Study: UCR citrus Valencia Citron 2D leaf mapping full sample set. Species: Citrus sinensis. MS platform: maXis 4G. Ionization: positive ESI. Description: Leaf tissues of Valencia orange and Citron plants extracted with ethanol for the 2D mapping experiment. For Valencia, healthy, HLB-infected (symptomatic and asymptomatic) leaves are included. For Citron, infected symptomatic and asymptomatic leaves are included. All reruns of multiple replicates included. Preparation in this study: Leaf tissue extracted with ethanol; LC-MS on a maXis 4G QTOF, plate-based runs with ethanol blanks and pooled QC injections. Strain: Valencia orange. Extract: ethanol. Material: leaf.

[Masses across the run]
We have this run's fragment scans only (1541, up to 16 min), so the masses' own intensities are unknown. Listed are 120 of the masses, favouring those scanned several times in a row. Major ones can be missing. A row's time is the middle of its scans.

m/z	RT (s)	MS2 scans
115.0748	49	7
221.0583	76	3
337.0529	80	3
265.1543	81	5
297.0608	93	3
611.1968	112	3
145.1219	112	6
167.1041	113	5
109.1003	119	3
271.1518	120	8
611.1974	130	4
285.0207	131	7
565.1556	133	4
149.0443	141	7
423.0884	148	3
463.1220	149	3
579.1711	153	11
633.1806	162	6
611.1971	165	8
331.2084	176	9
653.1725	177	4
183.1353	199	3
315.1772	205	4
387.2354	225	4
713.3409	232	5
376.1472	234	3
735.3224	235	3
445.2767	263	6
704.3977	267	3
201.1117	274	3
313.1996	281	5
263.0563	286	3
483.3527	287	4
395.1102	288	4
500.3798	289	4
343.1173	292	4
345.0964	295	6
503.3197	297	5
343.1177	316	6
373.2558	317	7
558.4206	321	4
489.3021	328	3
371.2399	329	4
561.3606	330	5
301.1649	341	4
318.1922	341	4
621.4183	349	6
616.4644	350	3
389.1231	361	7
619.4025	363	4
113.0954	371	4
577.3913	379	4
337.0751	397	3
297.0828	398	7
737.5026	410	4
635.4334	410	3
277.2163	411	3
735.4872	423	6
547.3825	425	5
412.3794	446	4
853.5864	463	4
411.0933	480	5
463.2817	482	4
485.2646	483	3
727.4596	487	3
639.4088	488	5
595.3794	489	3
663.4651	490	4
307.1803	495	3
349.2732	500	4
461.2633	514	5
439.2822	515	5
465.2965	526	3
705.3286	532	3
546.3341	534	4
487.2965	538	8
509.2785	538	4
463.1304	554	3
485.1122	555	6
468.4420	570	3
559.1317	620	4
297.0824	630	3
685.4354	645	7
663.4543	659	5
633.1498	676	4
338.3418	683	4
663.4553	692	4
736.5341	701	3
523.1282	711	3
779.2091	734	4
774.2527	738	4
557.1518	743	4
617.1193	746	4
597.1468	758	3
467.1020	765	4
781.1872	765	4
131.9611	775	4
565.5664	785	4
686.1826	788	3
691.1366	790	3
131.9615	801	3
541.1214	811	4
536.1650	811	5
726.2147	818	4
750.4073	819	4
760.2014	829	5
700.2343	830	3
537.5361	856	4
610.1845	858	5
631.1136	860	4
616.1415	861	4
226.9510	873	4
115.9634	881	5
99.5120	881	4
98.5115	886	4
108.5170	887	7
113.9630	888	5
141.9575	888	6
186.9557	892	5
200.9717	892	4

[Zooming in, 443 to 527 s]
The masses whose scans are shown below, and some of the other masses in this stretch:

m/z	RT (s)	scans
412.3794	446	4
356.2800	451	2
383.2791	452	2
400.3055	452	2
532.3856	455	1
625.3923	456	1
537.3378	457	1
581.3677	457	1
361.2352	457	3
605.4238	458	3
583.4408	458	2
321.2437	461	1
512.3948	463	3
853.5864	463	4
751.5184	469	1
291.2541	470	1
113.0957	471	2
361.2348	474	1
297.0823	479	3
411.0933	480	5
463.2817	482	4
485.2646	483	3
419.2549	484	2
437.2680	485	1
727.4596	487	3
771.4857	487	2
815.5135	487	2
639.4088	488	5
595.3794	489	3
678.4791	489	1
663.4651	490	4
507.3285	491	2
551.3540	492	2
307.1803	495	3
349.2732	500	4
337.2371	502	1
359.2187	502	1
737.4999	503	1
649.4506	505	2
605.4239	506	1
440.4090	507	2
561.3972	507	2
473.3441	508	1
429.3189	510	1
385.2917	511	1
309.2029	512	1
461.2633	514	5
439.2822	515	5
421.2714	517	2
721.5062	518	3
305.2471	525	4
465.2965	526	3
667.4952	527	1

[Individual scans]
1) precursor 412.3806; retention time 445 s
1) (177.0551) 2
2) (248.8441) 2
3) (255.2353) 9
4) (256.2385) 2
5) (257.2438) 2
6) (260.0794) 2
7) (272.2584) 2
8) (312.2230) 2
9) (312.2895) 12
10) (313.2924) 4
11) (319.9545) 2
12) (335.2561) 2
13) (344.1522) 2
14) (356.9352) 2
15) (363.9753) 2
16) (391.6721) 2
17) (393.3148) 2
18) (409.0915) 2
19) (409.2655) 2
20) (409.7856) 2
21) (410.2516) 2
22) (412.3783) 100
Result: The ion is C25H50NO3+. This scan alone may not settle the call.

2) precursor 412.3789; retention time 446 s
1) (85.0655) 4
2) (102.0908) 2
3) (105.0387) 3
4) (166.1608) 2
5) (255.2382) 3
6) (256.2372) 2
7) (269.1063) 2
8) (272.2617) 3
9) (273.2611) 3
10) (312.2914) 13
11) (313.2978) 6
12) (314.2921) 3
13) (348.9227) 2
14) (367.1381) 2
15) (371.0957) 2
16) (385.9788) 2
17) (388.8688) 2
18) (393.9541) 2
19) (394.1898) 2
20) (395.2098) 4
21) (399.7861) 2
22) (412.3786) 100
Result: Ion formula probably C25H50NO3+.

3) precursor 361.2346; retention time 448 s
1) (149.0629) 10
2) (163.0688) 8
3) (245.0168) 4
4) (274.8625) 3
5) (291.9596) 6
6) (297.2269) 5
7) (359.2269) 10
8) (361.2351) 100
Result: The ion is C20H34NaO4+. This ion alone may not settle the call.

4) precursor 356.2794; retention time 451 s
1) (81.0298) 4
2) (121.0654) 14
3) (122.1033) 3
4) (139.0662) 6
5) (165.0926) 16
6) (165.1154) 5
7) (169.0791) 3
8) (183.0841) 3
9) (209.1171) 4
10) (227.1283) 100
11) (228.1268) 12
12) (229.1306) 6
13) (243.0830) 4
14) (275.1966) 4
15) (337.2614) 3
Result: Ion formula probably C20H38NO4+. This scan alone may not settle the call. Confidence 0.88.
Peaks: 121.0654: C8H9O+; 227.1283: C12H19O4+ (C8H19N lost)

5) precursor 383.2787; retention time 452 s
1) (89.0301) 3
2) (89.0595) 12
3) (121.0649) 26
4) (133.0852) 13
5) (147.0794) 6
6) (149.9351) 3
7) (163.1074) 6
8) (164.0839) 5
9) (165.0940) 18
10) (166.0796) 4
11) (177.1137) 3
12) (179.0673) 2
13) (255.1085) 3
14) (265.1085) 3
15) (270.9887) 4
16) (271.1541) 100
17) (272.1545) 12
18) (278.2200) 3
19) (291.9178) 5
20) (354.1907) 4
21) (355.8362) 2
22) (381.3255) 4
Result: Ion formula probably C22H39O5+. Confidence 0.89.
Peaks: 121.0649: C8H9O+; 147.0794: C10H11O+; 271.1541: C14H23O5+ (C8H16 lost)

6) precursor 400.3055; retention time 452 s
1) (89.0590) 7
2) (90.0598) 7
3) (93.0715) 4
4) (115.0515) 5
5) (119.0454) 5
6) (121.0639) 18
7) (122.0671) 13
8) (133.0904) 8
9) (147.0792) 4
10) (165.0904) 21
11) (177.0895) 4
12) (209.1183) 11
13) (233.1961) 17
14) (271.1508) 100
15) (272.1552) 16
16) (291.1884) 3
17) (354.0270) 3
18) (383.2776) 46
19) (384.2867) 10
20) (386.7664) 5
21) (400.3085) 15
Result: The ion is C22H42NO5+. This scan alone may not settle the call.

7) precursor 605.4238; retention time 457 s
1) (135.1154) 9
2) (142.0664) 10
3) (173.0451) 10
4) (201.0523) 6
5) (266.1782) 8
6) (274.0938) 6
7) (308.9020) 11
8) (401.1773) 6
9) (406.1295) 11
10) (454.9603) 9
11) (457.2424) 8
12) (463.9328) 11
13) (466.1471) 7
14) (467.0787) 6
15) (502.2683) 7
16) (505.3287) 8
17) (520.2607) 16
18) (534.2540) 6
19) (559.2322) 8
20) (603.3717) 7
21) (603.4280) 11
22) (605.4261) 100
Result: Ion formula probably C30H62NaO10+. This scan alone may not settle the call.

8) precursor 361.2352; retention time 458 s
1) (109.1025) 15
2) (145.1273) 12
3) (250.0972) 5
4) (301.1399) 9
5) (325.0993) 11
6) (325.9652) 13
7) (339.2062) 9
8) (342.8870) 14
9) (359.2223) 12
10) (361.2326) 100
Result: Ion formula probably C20H34NaO4+. This scan alone may not settle the call.

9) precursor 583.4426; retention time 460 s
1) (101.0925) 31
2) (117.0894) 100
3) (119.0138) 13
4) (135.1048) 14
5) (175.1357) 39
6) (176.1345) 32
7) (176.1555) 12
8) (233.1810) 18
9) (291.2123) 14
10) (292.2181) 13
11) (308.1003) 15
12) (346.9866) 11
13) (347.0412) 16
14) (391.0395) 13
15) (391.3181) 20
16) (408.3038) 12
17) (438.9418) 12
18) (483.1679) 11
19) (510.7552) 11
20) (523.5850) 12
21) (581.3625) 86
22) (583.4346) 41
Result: Ion formula probably C30H63O10+. This scan alone may not settle the call. Some main peaks are unassigned, so the spectrum may be mixed.

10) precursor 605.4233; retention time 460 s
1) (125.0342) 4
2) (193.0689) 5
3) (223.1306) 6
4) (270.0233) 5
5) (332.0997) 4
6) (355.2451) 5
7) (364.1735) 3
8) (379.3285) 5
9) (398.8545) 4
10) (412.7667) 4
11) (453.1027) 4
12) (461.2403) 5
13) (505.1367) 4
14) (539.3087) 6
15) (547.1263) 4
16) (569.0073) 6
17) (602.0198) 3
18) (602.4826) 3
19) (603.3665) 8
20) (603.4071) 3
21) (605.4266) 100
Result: Ion formula probably C30H62NaO10+. This scan alone may not settle the call.

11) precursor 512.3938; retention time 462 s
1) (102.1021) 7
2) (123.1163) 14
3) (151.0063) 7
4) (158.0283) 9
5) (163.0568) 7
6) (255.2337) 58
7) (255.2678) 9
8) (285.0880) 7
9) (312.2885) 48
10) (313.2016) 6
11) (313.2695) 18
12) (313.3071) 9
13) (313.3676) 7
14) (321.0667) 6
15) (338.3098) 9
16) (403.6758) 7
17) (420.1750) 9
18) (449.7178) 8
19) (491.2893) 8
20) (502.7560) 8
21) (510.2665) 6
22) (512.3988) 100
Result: No confident formula. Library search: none.

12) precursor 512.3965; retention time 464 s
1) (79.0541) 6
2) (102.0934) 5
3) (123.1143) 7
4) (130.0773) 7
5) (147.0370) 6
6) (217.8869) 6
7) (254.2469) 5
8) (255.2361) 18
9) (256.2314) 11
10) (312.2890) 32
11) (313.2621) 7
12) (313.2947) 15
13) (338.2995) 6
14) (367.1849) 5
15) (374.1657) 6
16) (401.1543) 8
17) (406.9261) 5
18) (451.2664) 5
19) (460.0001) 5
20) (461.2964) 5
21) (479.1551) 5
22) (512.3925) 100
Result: Ion formula probably C29H54NO6+. This scan alone may not settle the call.

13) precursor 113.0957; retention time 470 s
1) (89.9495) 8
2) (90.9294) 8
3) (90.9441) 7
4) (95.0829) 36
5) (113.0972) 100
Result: Ion formula probably C7H13O+. This scan alone may not settle the call.

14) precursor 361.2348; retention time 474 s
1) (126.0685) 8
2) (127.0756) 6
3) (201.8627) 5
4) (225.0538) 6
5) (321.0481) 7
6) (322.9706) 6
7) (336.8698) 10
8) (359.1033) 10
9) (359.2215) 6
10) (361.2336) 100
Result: Ion formula probably C20H34NaO4+. This scan alone may not settle the call.

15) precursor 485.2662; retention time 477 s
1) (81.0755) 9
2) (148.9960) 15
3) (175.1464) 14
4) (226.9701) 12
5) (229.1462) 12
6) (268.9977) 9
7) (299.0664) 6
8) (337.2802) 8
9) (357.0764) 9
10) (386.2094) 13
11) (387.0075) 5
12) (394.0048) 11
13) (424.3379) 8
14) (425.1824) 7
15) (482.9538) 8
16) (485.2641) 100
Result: Ion formula probably C23H43NaO7P+. This scan alone may not settle the call.

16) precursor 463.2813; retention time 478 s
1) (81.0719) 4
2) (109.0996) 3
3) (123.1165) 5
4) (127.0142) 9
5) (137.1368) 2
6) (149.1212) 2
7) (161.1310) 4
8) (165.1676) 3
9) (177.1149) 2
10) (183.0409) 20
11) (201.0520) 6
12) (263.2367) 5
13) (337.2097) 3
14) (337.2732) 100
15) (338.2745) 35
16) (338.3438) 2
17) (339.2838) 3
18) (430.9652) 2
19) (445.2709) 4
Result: Ion C23H44O7P+, likely [M+H]+ of C23H43O7P; structure open. Confidence 0.94. Class: Glycerophospholipids.
Chance of each structure for C23H43O7P [M+H]+: 0.50 CCCCCC=CCC=CCCCCCCCC(=O)OCC(O)COP(=O)(O)OCC; 0.04 CCCCCC=CCC=CCCCCCCCC(=O)OCC(O)COP(=O)(OC)OC (in silico); 0.03 CCCCCC=CCC=CCCCCCCCC(=O)OC(CO)COP(=O)(O)OCC (in silico); 0.43 none of these
Peaks: 123.1165: C9H15+; 127.0142: C2H8O4P+; 161.1310: C12H17+; 183.0409: C5H12O5P+; 201.0520: C5H14O6P+; 263.2367: C18H31O+; 337.2732: C21H37O3+ (C2H7O4P lost)

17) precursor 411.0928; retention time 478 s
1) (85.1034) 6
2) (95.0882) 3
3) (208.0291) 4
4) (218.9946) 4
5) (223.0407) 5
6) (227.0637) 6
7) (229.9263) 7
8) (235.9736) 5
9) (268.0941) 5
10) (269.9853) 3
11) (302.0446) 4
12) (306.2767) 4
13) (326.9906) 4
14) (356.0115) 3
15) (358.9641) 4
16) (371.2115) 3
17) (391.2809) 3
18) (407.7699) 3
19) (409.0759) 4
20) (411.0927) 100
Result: Ion formula probably C22H16N2NaO5+. This scan alone may not settle the call.

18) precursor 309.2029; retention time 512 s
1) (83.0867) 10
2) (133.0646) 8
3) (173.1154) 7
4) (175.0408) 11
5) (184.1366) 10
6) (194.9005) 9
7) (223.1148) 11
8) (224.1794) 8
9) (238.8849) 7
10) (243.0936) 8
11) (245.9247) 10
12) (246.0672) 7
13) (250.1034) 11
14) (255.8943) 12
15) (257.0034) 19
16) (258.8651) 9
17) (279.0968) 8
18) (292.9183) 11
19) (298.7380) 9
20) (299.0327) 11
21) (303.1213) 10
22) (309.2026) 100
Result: No confident formula. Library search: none.

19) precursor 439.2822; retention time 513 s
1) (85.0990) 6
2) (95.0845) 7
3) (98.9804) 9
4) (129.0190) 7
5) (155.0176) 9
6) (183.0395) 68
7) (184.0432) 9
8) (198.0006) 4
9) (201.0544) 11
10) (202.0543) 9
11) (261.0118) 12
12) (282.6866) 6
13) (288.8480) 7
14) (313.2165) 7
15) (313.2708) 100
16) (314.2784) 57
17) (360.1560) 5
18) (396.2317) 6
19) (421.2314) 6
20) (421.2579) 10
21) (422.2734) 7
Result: Ion C21H44O7P+, likely [M+H]+ of C21H43O7P; structure open. Confidence 0.71. Class: Glycerophospholipids.
Chance of each structure for C21H43O7P [M+H]+: 0.39 CCCCCCCCCCCCCCCC(=O)OCC(O)COP(=O)(O)OCC; 0.09 CCCCCCCCCCCCCCCC(=O)OCC(O)COP(=O)(OC)OC; 0.52 none of these
Peaks: 95.0845: C7H11+; 129.0190: C5H5O4+; 313.2708: C19H37O3+ (C2H7O4P lost)

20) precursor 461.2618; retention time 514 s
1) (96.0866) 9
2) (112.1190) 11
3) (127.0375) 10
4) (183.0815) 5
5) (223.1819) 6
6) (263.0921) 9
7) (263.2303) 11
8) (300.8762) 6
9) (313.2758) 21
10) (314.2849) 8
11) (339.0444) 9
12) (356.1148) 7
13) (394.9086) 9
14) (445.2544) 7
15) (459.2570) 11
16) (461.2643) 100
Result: Comes out with scan 19, and the two masses fit one molecule, C21H43O7P, as [M+H]+ there and [M+Na]+ here. That would make the ion C21H43NaO7P+.

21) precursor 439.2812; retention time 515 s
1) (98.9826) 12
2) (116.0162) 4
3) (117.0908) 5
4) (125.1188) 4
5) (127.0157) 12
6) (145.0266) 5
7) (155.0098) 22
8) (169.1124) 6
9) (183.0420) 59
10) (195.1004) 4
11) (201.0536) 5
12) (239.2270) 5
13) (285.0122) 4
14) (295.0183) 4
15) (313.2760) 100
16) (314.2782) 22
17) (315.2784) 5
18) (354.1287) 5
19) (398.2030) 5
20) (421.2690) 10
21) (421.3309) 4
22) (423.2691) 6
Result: The ion is C21H44O7P+.

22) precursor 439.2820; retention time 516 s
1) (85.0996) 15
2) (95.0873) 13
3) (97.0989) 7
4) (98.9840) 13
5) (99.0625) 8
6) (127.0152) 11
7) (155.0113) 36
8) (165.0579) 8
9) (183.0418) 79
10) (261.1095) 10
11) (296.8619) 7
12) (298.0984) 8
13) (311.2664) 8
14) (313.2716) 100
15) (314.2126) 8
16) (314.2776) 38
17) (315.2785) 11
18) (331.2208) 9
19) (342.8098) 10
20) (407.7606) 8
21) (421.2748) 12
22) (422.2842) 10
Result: Tentatively CCCCCCCCCCCCCCCC(=O)OCC(O)COP(=O)(O)OCC or a related isomer (C21H43O7P, [M+H]+). Confidence 0.63. Class: Glycerophospholipids.
Peaks: 85.0996: C6H13+; 98.9840: H4O4P+; 127.0152: C2H8O4P+; 183.0418: C5H12O5P+; 261.1095: C8H22O7P+ (C13H22 lost); 313.2716: C19H37O3+ (C2H7O4P lost)

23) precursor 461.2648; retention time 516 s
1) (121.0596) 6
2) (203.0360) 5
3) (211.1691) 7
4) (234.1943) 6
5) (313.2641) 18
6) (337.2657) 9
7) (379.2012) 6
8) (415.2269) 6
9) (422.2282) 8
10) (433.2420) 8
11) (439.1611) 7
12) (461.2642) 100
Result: Comes out with scan 22, and together they fit one molecule, C21H43O7P, as [M+H]+ there and [M+Na]+ here. The ion is then C21H43NaO7P+.

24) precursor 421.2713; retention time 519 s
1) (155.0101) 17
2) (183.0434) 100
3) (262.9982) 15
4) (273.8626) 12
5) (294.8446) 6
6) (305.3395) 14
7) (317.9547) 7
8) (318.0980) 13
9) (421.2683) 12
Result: Elutes with scan 22, and the two masses fit one molecule, C21H43O7P, as [M+H]+ there and [M+H-H2O]+ here. That would make the ion C21H42O6P+.

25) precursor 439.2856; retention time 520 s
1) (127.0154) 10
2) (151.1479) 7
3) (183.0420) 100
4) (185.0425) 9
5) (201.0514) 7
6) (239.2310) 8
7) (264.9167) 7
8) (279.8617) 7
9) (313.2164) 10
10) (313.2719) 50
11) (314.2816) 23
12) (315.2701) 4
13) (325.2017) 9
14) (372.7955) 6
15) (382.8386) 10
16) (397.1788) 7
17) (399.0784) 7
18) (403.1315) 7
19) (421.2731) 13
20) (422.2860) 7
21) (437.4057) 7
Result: Ion C21H44O7P+, likely [M+H]+ of C21H43O7P; structure open. This scan alone may not settle the call. Confidence 0.86.
Chance of each structure for C21H43O7P [M+H]+: 0.40 CCCCCCCCCCCCCCCC(=O)OCC(O)COP(=O)(O)OCC; 0.10 CCCCCCCCCCCCCCCC(=O)OCC(O)COP(=O)(OC)OC; 0.50 none of these
Peaks: 127.0154: C2H8O4P+; 151.1479: C11H19+; 201.0514: C5H14O6P+; 313.2719: C19H37O3+ (C2H7O4P lost); 421.2731: C21H42O6P+ (H2O lost)

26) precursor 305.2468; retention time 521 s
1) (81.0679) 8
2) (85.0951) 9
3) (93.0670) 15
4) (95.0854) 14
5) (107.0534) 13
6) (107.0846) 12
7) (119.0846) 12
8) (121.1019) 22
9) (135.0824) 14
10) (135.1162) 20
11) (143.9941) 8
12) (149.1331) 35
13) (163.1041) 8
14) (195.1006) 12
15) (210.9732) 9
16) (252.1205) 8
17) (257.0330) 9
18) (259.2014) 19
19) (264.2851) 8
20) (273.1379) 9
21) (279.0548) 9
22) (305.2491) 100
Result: The ion is C20H33O2+.

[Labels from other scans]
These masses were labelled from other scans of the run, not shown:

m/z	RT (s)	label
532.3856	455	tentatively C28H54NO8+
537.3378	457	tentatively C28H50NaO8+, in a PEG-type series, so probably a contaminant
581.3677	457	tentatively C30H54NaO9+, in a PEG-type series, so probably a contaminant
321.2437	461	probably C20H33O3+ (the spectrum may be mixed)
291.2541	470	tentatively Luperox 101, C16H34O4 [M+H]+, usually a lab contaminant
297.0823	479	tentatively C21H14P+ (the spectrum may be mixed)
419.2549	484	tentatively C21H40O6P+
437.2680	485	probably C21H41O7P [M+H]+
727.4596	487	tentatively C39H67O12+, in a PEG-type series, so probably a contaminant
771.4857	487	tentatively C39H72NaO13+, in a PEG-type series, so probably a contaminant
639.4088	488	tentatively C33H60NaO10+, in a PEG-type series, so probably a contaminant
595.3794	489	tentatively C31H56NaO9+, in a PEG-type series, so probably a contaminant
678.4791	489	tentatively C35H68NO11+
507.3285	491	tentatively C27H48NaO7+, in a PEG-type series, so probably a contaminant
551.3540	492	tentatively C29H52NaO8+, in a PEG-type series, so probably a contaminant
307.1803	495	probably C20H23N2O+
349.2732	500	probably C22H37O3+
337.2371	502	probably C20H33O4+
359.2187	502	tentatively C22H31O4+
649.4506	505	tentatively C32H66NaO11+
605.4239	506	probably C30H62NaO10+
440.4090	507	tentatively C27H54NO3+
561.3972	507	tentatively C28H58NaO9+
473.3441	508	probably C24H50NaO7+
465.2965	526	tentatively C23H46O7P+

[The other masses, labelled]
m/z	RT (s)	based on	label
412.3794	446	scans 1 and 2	probably C25H50NO3+
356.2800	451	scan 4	tentatively C20H38NO4+
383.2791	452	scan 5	tentatively C22H39O5+
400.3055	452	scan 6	probably C22H42NO5+
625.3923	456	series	likely a PEG-type polymer or detergent, in a series with steps of C2H4O
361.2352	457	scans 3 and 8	probably C20H34NaO4+
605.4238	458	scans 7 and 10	tentatively C30H62NaO10+
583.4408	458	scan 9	tentatively C30H63O10+ (the spectrum may be mixed)
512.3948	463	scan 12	tentatively C29H54NO6+
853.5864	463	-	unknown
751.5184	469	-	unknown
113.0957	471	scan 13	tentatively C7H13O+
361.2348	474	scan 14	tentatively C20H34NaO4+
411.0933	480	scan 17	tentatively C22H16N2NaO5+
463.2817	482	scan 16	probably C23H43O7P [M+H]+
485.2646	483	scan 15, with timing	probably [M+Na]+ of the molecule that gives 463.2817 (C23H43O7P)
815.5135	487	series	likely a PEG-type polymer or detergent, in a series with steps of C2H4O
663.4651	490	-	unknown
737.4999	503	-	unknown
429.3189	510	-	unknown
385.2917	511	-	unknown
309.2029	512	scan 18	unknown
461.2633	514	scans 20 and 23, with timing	probably [M+Na]+ of the molecule that gives 439.2822 (tentatively CCCCCCCCCCCCCCCC(=O)OCC(O)COP(=O)(O)OCC or an isomer)
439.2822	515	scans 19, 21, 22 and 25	tentatively CCCCCCCCCCCCCCCC(=O)OCC(O)COP(=O)(O)OCC or an isomer, C21H43O7P [M+H]+
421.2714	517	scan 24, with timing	probably [M+H-H2O]+ of the molecule that gives 439.2822 (tentatively CCCCCCCCCCCCCCCC(=O)OCC(O)COP(=O)(O)OCC or an isomer)
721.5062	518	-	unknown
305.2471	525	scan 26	probably C20H33O2+
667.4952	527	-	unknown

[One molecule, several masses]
- At 482 s, 2 masses probably come from one molecule, C23H43O7P: 463.2817 [M+H]+ and 485.2646 [M+Na]+.
- At 515 s, 3 masses probably come from one molecule, tentatively CCCCCCCCCCCCCCCC(=O)OCC(O)COP(=O)(O)OCC or an isomer (C21H43O7P): 439.2822 [M+H]+, 461.2633 [M+Na]+ and 421.2714 [M+H-H2O]+.